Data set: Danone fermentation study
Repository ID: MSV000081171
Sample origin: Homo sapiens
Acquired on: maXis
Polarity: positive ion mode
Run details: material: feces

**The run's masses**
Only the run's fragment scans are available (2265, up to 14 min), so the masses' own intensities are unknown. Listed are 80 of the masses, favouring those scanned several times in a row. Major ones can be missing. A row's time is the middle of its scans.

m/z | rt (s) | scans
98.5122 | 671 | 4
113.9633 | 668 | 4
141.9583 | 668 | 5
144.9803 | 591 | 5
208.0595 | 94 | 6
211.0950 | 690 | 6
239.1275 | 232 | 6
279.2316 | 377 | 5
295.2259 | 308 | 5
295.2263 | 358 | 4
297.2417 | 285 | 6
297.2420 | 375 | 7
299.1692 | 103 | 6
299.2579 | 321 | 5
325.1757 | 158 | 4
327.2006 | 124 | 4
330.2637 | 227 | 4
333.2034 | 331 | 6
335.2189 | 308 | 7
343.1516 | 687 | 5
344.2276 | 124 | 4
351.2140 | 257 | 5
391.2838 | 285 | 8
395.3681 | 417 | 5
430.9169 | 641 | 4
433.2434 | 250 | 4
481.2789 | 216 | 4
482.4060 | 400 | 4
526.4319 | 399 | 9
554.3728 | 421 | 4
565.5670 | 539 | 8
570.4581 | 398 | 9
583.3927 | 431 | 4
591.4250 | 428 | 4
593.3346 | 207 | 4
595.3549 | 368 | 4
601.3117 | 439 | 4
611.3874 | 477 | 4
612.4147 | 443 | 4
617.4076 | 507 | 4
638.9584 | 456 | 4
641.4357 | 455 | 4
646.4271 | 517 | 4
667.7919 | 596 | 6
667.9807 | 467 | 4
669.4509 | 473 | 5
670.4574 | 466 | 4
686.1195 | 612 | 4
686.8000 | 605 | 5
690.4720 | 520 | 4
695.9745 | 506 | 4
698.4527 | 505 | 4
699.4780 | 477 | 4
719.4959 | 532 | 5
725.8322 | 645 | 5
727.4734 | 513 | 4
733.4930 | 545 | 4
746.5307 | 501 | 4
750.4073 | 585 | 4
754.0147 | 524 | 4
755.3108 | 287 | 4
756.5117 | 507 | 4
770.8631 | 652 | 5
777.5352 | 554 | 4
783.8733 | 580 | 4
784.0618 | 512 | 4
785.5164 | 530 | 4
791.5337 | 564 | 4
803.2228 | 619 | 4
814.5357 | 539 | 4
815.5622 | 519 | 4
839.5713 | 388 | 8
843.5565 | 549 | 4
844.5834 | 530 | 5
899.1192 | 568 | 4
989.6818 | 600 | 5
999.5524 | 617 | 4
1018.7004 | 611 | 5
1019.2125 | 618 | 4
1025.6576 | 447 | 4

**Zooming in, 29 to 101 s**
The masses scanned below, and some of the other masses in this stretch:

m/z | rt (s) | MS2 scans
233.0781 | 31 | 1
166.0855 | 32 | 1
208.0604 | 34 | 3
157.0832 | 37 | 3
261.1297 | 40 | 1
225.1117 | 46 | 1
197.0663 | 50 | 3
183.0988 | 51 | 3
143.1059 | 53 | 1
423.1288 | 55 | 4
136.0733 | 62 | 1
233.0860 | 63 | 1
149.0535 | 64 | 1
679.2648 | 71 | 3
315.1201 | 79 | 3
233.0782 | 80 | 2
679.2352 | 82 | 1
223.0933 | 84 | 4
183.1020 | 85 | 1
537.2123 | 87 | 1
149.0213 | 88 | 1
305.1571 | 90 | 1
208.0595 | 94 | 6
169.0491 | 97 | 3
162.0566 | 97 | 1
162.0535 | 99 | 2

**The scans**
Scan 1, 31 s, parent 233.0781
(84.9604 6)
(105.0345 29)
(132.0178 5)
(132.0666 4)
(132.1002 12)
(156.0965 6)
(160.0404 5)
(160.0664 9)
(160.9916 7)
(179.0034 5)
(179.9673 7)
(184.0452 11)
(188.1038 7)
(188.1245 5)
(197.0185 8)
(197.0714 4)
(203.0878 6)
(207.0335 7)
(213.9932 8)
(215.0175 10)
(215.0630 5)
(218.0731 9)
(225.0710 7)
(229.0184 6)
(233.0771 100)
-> Best ion formula, uncertain: C11H14NaO4+. A better scan would help confirm this.

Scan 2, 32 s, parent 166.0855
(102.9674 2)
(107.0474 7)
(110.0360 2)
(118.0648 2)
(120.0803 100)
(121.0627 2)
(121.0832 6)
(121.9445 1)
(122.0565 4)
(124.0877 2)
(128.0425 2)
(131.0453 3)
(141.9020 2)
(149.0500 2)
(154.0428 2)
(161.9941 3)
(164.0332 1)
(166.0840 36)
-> Likely Phenylalanine, NC(Cc1ccccc1)C(=O)O (C9H11NO2, [M+H]+). A better scan would help confirm this. Estimated probability 0.78.
Peak assignments:
  m/z 120.0803 C8H10N+ phenylalanine immonium
Chance of each structure for C9H11NO2 [M+H]+:
  0.78 Phenylalanine, NC(Cc1ccccc1)C(=O)O
  0.22 not listed

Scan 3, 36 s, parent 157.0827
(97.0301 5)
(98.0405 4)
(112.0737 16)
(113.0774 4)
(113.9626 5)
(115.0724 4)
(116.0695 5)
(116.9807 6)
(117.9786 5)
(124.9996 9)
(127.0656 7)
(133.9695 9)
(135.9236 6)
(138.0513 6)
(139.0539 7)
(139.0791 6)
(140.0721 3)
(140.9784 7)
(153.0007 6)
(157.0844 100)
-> Mass differences fit C2H2O to 115.0724. Fragments with one fitting formula: 116.0695 C5H10NO2+.

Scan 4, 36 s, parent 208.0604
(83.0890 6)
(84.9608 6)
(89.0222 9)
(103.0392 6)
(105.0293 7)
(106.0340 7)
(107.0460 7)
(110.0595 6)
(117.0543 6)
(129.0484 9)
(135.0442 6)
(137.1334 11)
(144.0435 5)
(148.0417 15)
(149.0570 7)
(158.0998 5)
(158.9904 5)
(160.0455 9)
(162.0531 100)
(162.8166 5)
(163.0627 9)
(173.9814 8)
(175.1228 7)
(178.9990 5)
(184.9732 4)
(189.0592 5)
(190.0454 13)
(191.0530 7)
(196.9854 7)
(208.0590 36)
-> Best ion formula, uncertain: C10H10NO4+.

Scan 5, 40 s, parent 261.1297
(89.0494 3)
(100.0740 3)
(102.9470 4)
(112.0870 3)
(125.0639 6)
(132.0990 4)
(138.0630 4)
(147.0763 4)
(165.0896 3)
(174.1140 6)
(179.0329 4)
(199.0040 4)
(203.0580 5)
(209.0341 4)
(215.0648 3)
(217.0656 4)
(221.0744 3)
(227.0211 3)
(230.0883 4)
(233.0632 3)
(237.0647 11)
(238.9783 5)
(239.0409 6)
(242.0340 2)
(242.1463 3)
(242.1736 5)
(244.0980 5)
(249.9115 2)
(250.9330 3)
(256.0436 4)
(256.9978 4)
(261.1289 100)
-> Mass differences fit CH5N to 230.0883.

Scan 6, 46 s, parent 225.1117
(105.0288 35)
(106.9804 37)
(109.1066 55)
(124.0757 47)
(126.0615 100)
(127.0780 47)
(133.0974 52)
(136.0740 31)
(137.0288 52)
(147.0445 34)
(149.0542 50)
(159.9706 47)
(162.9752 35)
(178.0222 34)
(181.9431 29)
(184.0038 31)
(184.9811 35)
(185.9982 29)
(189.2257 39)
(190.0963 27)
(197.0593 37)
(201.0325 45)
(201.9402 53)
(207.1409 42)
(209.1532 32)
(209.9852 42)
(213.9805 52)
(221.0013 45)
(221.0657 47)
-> Best ion formula, uncertain: C12H17O4+. This spectrum alone may not be enough to confirm it. Some main peaks are unassigned, so the spectrum may be mixed.

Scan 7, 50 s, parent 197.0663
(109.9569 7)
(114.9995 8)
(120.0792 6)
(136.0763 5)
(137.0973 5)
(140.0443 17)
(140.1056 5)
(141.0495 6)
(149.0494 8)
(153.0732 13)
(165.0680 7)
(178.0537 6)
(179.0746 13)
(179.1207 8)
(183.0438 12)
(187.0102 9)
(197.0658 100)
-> The ion is C7H9N4O3+. A better scan would help confirm this.

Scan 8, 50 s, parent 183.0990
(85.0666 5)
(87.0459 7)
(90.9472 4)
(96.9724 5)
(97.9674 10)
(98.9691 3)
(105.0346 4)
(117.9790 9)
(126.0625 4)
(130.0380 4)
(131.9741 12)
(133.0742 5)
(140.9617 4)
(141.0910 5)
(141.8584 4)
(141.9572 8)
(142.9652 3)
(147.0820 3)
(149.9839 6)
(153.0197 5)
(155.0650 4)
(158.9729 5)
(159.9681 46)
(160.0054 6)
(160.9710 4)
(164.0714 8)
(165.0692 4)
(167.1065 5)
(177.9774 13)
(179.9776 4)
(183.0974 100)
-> Reads as inorganic or metal-containing ion. A better scan would help confirm this. Estimated probability 0.78.

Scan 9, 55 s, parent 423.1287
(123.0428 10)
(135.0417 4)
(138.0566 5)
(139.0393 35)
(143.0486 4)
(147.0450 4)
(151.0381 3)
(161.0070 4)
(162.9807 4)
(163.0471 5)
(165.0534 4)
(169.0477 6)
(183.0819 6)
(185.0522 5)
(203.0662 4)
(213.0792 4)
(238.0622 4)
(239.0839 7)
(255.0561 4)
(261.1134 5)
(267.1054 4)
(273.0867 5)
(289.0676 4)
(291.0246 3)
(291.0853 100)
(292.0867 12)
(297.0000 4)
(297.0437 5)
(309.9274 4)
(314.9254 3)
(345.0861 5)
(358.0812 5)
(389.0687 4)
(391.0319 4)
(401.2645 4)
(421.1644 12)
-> [M+H]+ of C20H22O10; a weak lead is Oc1ccc(C2Oc3cc(OC4OCC(O)C(O)C4O)cc(O)c3CC2O)cc1O or something close to it. Estimated probability 0.58.
Peak assignments:
  m/z 139.0393 C7H7O3+
  m/z 143.0486 C10H7O+
  m/z 165.0534 C9H9O3+
  m/z 239.0839 C19H11+
  m/z 291.0853 C15H15O6+
Chance of each structure for C20H22O10 [M+H]+:
  0.32 Oc1ccc(C2Oc3cc(OC4OCC(O)C(O)C4O)cc(O)c3CC2O)cc1O
  0.08 OCC1OC(Oc2cc(O)c3c(c2)OC(c2ccc(O)c(O)c2)C(O)C3)C(O)C1O
  0.06 OCC1OC(OC2Cc3c(O)cc(O)cc3OC2c2ccc(O)c(O)c2)C(O)C1O
  0.04 Oc1cc(O)c2c(c1)OC(c1ccc(O)c(O)c1)C(OC1OCC(O)C(O)C1O)C2
  0.50 not listed

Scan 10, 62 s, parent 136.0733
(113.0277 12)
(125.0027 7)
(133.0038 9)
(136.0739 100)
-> Best ion formula, uncertain: C6H11NNaO+.

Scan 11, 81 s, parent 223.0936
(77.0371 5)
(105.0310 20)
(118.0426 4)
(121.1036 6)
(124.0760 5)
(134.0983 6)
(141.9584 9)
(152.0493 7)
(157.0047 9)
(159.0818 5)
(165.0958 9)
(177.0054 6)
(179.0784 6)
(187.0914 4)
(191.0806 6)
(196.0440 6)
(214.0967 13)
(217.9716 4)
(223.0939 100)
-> Best ion formula, uncertain: C10H16NaO4+. A better scan would help confirm this.

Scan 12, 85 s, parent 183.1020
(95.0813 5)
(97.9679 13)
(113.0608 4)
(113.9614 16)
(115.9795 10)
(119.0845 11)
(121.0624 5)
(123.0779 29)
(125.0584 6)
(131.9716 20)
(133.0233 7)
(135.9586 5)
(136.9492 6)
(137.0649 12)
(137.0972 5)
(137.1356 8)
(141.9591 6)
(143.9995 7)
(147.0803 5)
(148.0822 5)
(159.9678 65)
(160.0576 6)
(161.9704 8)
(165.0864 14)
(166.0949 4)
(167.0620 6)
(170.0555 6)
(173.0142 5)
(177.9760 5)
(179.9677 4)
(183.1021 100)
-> The ion is C10H15O3+. A better scan would help confirm this. Some main peaks are unassigned, so the spectrum may be mixed.

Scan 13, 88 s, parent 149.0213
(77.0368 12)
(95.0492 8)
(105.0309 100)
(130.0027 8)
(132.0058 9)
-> Mass differences fit CO2 to 105.0309.

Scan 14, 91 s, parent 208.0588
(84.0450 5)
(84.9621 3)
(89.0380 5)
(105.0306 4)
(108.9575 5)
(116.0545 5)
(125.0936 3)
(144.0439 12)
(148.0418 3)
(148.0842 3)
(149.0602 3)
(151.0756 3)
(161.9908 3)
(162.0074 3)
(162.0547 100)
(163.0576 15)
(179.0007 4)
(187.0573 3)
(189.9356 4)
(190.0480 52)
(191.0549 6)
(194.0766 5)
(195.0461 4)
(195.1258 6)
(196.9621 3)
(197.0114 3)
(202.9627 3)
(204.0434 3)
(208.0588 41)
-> Mass differences fit H2O to 190.0480. Fragments with one fitting formula: 89.0380 C7H5+.

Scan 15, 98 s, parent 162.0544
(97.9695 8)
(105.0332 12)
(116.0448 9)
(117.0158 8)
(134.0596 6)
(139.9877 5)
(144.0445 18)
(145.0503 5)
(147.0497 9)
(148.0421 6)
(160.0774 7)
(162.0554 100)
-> C9H8NO2+; most likely C9H7NO2 as [M+H]+. No structure assigned.

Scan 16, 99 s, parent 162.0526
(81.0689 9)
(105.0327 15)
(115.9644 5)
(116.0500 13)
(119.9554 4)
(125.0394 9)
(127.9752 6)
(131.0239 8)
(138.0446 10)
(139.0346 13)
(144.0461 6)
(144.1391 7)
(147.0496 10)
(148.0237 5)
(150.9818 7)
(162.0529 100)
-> [M+Na]+ of C7H9NO2; best candidate, uncertain: Ethyl 1H-pyrrole-2-carboxylate, CCOC(=O)c1ccc[nH]1.

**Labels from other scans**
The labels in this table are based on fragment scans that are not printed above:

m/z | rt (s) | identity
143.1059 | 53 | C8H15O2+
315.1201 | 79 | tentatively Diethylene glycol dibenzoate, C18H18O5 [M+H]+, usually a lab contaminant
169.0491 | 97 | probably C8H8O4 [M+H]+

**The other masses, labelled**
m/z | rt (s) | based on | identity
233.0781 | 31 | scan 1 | tentatively C11H14NaO4+
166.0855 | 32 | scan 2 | likely Phenylalanine, C9H11NO2 [M+H]+
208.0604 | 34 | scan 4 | tentatively C10H10NO4+
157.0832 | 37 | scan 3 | no label
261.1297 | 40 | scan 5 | no label
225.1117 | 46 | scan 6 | tentatively C12H17O4+ (the spectrum may be mixed)
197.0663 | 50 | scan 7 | probably C7H9N4O3+
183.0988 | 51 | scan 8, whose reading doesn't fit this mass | no label
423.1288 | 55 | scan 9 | tentatively Oc1ccc(C2Oc3cc(OC4OCC(O)C(O)C4O)cc(O)c3CC2O)cc1O or an isomer, C20H22O10 [M+H]+
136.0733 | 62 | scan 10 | tentatively C6H11NNaO+
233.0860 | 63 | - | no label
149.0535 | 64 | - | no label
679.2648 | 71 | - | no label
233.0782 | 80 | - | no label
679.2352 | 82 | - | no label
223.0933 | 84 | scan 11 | tentatively C10H16NaO4+
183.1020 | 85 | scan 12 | probably C10H15O3+ (the spectrum may be mixed)
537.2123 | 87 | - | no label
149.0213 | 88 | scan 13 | no label
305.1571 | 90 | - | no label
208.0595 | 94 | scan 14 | no label
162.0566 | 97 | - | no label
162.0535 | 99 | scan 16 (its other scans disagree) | tentatively Ethyl 1H-pyrrole-2-carboxylate, C7H9NO2 [M+Na]+